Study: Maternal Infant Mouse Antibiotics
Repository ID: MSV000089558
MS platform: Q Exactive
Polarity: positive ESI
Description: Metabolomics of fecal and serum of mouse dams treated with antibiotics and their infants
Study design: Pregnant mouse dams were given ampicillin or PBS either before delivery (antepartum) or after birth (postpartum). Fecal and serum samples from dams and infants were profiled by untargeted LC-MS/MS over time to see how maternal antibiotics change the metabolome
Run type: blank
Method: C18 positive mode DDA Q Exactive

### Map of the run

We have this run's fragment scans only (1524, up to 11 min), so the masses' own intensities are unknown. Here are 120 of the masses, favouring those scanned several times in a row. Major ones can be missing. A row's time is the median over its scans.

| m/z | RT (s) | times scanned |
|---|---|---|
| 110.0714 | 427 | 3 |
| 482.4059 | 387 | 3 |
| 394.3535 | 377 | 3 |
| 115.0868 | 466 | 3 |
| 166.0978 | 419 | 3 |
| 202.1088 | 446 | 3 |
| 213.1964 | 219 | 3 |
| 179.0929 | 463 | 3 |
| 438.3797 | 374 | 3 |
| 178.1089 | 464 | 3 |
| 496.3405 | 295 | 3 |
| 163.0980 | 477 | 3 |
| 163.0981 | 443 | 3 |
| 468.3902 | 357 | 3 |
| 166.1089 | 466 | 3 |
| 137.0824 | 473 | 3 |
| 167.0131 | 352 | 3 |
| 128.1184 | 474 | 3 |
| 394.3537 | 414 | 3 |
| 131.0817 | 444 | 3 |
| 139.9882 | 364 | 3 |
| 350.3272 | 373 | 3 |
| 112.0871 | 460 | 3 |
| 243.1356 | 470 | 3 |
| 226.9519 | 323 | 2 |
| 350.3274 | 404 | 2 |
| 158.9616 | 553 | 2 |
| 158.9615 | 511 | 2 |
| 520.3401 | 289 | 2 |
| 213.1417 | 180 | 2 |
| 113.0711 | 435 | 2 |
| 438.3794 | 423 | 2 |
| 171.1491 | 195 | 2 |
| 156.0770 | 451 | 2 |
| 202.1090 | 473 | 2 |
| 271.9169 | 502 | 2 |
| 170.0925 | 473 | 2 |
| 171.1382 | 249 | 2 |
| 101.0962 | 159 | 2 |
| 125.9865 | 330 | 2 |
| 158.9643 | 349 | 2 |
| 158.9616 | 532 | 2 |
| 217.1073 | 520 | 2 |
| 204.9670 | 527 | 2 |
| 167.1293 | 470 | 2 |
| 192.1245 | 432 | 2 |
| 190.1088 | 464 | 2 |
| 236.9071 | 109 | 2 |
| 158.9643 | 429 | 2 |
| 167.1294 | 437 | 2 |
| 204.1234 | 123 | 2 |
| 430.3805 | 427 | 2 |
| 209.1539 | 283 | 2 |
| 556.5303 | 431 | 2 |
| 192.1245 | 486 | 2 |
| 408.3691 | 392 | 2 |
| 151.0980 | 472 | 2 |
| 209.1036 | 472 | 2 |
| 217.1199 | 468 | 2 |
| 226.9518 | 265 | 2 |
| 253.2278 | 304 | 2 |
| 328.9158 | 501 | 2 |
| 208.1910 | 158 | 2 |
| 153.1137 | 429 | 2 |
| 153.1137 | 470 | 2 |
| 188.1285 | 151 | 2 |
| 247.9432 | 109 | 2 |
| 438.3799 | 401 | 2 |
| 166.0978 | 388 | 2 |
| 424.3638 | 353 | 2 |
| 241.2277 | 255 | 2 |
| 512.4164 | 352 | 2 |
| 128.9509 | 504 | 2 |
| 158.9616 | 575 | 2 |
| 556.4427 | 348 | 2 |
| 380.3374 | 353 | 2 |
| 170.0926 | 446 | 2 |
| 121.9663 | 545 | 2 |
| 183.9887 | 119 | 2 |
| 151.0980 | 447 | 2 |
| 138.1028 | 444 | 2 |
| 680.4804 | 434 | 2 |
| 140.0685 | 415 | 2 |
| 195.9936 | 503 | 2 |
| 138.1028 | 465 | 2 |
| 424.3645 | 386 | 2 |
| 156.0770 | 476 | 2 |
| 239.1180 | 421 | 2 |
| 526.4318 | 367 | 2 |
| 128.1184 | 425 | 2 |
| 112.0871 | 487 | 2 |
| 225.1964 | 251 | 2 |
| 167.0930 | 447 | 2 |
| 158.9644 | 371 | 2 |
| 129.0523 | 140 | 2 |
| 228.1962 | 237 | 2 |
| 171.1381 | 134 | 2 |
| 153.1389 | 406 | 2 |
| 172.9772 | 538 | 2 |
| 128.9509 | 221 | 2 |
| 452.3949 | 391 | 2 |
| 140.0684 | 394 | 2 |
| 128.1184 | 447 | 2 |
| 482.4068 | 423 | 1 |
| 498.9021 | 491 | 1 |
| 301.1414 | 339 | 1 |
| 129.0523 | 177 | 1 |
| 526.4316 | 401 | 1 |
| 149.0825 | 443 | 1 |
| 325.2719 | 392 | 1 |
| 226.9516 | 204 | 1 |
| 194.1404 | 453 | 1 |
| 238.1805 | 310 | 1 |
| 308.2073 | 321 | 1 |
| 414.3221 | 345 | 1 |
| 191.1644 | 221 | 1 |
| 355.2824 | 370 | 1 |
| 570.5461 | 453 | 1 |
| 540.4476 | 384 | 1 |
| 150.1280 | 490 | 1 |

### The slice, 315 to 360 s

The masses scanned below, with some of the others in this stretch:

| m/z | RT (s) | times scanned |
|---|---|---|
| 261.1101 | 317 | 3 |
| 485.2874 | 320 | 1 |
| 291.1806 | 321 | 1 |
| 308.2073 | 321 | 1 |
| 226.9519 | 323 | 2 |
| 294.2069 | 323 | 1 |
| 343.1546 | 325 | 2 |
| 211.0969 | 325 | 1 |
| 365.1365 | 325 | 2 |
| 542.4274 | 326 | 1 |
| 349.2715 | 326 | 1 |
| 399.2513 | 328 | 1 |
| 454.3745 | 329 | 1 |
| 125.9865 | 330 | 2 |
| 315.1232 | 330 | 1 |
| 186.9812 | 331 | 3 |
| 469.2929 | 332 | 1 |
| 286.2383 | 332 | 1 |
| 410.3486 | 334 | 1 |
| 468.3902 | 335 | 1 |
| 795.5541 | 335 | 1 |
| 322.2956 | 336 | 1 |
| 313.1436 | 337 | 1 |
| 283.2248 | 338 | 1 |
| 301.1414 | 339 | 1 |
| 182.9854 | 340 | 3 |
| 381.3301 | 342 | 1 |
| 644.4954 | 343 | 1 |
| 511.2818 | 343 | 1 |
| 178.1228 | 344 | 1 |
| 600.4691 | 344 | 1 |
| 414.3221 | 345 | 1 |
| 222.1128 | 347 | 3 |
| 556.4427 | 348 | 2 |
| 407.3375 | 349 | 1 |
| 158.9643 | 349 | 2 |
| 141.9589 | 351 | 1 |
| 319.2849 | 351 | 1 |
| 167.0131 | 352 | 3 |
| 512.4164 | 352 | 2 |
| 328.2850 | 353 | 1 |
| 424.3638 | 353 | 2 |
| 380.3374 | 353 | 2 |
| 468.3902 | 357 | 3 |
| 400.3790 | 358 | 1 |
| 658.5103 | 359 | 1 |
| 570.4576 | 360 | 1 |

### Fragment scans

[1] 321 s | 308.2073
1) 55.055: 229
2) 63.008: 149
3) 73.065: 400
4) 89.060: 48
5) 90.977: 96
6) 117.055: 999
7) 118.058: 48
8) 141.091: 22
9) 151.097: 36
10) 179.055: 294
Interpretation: C14H30NO6+; most likely C14H26O6 as [M+NH4]+. No structure assigned. (p = 0.98).
Candidates for C14H26O6 [M+NH4]+, with the chance of each: CC(OC(=O)OC(C)(C)C)C(C)OC(=O)OC(C)(C)C, p=0.11; CC(C)(C)OC(=O)OCCCCOC(=O)OC(C)(C)C (in silico), p=0.08; butan-2-yl 3-butan-2-yloxycarbonyloxybutan-2-yl carbonate, CCC(C)OC(=O)OC(C)C(C)OC(=O)OC(C)CC, p=0.04; not listed, p=0.77

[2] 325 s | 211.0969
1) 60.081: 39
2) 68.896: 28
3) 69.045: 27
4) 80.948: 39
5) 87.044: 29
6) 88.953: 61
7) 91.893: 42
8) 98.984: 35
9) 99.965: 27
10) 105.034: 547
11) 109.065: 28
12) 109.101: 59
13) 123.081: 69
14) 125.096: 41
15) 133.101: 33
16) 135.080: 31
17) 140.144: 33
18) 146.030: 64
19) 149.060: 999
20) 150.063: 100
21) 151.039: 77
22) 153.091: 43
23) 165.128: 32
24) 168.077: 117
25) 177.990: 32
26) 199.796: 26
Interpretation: C11H15O4+; most likely C11H14O4 as [M+H]+. No structure assigned. (p = 0.94). Likely class: Benzene and substituted derivatives.
Candidates for C11H14O4 [M+H]+, with the chance of each: 2-(2-Hydroxyethoxy)ethyl benzoate, O=C(OCCOCCO)c1ccccc1, p=0.54; not listed, p=0.46

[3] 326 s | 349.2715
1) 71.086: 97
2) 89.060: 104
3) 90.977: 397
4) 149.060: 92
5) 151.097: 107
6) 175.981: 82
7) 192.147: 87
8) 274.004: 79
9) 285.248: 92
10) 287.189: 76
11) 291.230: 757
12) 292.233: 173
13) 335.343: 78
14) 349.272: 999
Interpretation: The ion is C20H38NaO3+. Another ion of the same compound would help confirm this.

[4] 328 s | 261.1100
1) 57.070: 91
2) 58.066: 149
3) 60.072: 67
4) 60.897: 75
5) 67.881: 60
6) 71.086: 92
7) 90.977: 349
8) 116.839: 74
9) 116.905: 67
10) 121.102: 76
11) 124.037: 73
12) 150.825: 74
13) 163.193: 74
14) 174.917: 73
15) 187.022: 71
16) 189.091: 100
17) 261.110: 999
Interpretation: The ion is C13H18NaO4+. Another ion of the same compound would help confirm this.

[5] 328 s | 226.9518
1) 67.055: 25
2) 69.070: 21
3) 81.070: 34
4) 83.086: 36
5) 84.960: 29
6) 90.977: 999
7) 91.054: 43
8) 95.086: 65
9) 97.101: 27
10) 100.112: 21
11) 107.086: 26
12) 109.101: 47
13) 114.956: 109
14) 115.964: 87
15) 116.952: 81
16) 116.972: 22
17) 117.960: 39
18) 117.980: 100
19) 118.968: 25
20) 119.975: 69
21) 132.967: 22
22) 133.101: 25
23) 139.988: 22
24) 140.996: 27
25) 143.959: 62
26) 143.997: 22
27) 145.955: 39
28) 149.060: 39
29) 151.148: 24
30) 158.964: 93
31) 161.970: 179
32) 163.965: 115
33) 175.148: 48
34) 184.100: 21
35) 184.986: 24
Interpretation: Reads as salt cluster ion. (p = 0.80)

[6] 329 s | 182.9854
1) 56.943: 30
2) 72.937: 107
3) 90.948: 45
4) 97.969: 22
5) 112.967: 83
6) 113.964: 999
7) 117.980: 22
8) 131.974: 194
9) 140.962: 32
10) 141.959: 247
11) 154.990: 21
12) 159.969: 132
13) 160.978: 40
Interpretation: Reads as inorganic or metal-containing ion. (p = 0.80)

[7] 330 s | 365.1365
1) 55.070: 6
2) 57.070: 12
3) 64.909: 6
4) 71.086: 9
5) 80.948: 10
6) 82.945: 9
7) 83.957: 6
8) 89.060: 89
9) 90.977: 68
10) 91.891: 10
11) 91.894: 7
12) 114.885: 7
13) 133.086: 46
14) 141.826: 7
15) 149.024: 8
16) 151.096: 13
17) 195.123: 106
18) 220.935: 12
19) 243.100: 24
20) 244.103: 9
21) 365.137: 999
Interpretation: Tentative composition C20H22NaO5+. This scan alone may not settle the call.

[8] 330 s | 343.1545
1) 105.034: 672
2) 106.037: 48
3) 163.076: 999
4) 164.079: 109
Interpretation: [M+H]+ of C20H22O5; best candidate, uncertain: Di(propylene glycol) dibenzoate, CC(COCC(C)OC(=O)c1ccccc1)OC(=O)c1ccccc1. (p = 0.61). Likely class: Benzene and substituted derivatives.
Candidates for C20H22O5 [M+H]+, with the chance of each: Di(propylene glycol) dibenzoate, CC(COCC(C)OC(=O)c1ccccc1)OC(=O)c1ccccc1, p=0.61; 2-(2-benzoyloxypropoxy)propyl benzoate, CC(COC(=O)c1ccccc1)OCC(C)OC(=O)c1ccccc1, p=0.11; 3-(3-benzoyloxypropoxy)propyl benzoate, O=C(OCCCOCCCOC(=O)c1ccccc1)c1ccccc1, p=0.10; 2-(1-benzoyloxypropan-2-yloxy)propyl benzoate, CC(COC(=O)c1ccccc1)OC(C)COC(=O)c1ccccc1, p=0.09; not listed, p=0.09

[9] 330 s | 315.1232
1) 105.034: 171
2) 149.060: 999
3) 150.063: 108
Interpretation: Likely Diethylene glycol dibenzoate, O=C(OCCOCCOC(=O)c1ccccc1)c1ccccc1 (C18H18O5, [M+H]+). (p = 0.84).
Candidates for C18H18O5 [M+H]+, with the chance of each: Diethylene glycol dibenzoate, O=C(OCCOCCOC(=O)c1ccccc1)c1ccccc1, p=0.84; not listed, p=0.16

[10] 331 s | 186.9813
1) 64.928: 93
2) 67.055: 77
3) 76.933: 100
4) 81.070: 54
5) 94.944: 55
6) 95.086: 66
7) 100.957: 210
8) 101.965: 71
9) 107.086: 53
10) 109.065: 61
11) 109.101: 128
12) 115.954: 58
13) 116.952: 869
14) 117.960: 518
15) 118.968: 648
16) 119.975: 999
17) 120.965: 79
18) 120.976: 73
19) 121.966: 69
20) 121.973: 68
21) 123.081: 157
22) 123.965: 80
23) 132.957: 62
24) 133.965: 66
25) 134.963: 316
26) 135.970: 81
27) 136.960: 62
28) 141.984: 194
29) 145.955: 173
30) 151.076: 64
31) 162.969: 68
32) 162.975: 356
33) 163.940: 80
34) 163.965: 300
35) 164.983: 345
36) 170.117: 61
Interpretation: Reads as inorganic or metal-containing ion. (p = 0.80)

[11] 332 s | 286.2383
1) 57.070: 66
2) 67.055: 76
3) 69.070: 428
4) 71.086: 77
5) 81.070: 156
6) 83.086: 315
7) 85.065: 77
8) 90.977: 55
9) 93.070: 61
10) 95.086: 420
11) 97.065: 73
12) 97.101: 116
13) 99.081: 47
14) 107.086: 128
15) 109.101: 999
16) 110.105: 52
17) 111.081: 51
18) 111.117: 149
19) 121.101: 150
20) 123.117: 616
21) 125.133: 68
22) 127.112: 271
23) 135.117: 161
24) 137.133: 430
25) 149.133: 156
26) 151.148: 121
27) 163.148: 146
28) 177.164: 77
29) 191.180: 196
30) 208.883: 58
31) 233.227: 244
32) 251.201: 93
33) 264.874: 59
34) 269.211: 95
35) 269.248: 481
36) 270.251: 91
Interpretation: C16H32NO3+; most likely C16H28O3 as [M+NH4]+. No structure assigned. (p = 0.96)

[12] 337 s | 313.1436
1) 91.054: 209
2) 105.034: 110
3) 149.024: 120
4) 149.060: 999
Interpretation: C19H21O4+; most likely C19H20O4 as [M+H]+. No structure assigned. (p = 0.75)

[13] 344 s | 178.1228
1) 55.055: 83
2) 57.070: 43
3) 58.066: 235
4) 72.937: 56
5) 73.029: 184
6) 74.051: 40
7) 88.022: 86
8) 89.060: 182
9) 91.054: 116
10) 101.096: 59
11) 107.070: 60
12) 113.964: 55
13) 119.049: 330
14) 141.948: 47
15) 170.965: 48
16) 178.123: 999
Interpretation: The ion is C11H16NO+. (p = 1.00).
Candidates for C11H16NO [M]+, with the chance of each: trimethyl(phenacyl)azanium, C[N+](C)(C)CC(=O)c1ccccc1, p=0.26; (2-formylphenyl)methyl-trimethylazanium, C[N+](C)(C)Cc1ccccc1C=O, p=0.20; (3-formylphenyl)methyl-trimethylazanium, C[N+](C)(C)Cc1cccc(C=O)c1, p=0.13; [(E)-2-(4-hydroxyphenyl)ethenyl]-trimethylazanium, C[N+](C)(C)C=Cc1ccc(O)cc1, p=0.12; (4-formylphenyl)methyl-trimethylazanium, C[N+](C)(C)Cc1ccc(C=O)cc1, p=0.05; not listed, p=0.24

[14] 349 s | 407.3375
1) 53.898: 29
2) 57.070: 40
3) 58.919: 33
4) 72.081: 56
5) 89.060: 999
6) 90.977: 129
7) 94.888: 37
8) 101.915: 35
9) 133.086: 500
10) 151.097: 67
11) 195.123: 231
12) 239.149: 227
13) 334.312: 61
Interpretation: Level 3: C22H46O6 | [M+H]+ | Laureth-5 or isomer | CCCCCCCCCCCCOCCOCCOCCOCCOCCO The spectrum does not place double bonds or branches.

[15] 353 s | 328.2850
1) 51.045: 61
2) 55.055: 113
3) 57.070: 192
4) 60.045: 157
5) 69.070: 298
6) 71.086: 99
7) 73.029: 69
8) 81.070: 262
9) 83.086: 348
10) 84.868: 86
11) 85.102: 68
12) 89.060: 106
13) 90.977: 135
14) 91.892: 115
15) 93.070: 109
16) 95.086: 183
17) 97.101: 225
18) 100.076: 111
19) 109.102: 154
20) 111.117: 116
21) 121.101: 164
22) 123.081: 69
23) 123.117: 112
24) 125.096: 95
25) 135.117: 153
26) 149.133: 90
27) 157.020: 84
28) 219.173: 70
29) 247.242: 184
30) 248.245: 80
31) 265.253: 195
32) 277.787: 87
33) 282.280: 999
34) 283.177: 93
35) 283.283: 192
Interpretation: The ion is C19H38NO3+. (p = 1.00)

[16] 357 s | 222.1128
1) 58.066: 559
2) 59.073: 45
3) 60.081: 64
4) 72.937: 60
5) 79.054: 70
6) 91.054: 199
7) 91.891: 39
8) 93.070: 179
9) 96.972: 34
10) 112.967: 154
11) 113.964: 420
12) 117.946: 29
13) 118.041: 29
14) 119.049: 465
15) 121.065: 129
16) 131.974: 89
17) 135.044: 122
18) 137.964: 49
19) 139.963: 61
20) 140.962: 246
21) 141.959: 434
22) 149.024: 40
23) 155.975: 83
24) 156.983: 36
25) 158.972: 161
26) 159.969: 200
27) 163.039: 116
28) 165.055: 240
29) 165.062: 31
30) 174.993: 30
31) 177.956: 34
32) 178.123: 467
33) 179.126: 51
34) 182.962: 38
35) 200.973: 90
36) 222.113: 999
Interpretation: The ion is C12H16NO3+. (p = 1.00)

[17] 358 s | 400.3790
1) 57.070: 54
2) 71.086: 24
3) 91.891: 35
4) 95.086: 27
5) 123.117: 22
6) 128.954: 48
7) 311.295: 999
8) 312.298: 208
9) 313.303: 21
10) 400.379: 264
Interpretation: The ion is C24H50NO3+. (p = 0.98).
Candidates for C24H50NO3 [M]+, with the chance of each: 2-hydroxyethyl-dimethyl-(2-octadecanoyloxyethyl)azanium, CCCCCCCCCCCCCCCCCC(=O)OCC[N+](C)(C)CCO, p=0.42; not listed, p=0.58

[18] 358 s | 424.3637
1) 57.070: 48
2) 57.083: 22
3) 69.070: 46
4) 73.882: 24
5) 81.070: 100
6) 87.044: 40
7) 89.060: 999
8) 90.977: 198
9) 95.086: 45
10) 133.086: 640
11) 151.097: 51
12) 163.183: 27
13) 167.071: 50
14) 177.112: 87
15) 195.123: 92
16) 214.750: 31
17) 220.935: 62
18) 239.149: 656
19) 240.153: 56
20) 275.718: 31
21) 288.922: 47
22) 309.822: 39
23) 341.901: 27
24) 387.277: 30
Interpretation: Comes out with scan 14, and together they fit one molecule, C22H46O6, as [M+H]+ there and [M+NH4]+ here. [M+NH4]+ of C22H46O6; probably Laureth-5, CCCCCCCCCCCCOCCOCCOCCOCCOCCO or a near isomer. (p = 0.89). Likely class: Organooxygen compounds.
Candidates for C22H46O6 [M+NH4]+, with the chance of each: Laureth-5, CCCCCCCCCCCCOCCOCCOCCOCCOCCO, p=0.38; CCCCCCCCCCC(C)OCCOCCOCCOCCOCCO, p=0.11; not listed, p=0.51

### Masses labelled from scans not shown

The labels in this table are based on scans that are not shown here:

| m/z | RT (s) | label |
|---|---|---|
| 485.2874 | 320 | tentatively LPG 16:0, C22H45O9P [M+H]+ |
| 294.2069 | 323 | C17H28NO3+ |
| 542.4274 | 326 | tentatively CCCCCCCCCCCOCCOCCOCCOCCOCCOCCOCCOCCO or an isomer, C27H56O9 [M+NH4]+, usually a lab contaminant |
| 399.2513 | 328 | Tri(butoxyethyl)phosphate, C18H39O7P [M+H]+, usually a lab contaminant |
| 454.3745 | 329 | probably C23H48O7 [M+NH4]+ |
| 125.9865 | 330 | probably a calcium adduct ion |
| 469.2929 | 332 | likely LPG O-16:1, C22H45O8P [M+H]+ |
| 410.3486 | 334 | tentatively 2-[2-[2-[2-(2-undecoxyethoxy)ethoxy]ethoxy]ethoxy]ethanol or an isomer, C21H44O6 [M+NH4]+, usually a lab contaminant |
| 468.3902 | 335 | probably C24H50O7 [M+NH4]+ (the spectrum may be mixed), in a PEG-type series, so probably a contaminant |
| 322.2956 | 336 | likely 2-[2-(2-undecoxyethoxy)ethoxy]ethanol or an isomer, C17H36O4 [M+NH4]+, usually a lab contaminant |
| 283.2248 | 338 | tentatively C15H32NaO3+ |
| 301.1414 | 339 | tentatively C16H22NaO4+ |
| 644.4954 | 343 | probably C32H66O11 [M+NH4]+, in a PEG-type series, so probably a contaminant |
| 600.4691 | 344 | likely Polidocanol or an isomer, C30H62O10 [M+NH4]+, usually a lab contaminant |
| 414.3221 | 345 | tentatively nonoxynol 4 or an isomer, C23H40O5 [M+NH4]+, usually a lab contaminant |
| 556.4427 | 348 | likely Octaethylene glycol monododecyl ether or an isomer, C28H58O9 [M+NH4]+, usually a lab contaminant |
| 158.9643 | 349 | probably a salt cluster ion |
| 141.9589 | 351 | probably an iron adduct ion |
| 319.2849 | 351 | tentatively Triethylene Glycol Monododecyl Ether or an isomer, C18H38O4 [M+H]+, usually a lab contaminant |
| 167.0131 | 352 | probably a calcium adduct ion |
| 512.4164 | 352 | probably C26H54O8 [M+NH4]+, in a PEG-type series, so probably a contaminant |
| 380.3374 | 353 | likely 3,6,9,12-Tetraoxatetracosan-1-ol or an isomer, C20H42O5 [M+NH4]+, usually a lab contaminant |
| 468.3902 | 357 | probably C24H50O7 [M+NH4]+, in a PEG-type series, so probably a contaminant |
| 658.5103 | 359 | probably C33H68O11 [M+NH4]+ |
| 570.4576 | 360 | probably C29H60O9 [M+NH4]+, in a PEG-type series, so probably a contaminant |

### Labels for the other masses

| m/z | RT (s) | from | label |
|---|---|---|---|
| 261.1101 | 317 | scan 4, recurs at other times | probably C13H18NaO4+ (perhaps background, or a peak's tail) |
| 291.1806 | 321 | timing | probably [M+H]+ of the molecule that gives 308.2073 (C14H26O6) |
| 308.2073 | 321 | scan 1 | probably C14H26O6 [M+NH4]+ |
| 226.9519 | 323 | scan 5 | probably a salt cluster ion |
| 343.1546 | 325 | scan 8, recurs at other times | tentatively Di(propylene glycol) dibenzoate, C20H22O5 [M+H]+, usually a lab contaminant (perhaps background, or a peak's tail) |
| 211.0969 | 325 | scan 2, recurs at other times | probably C11H14O4 [M+H]+ (perhaps background, or a peak's tail) |
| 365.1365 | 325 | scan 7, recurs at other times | tentatively C20H22NaO5+ (perhaps background, or a peak's tail) |
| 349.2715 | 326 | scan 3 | probably C20H38NaO3+ |
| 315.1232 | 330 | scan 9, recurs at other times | likely Diethylene glycol dibenzoate, C18H18O5 [M+H]+, usually a lab contaminant (perhaps background, or a peak's tail) |
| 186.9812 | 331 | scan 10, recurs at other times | probably an inorganic or metal-containing ion (perhaps background, or a peak's tail) |
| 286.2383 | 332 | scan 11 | probably C16H28O3 [M+NH4]+ |
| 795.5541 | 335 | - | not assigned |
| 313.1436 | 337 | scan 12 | probably C19H20O4 [M+H]+ |
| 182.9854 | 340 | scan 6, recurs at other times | probably an inorganic or metal-containing ion (perhaps background, or a peak's tail) |
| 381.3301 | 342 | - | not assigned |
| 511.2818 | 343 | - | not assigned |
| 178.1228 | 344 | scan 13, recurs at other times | C11H16NO+ (perhaps background, or a peak's tail) |
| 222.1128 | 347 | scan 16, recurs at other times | C12H16NO3+ (perhaps background, or a peak's tail) |
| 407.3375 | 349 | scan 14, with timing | probably [M+H]+ of the molecule that gives 424.3638 (likely Laureth-5 or an isomer), usually a lab contaminant |
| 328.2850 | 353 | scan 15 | C19H38NO3+ |
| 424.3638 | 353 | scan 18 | likely Laureth-5 or an isomer, C22H46O6 [M+NH4]+, usually a lab contaminant |
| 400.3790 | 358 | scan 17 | C24H50NO3+ |

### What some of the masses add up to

- At 321 s, 2 masses probably come from one molecule, C14H26O6: 308.2073 [M+NH4]+ and 291.1806 [M+H]+.
- At 353 s, 2 masses probably come from one molecule, likely Laureth-5 or an isomer (C22H46O6), usually a lab contaminant: 424.3638 [M+NH4]+ and 407.3375 [M+H]+.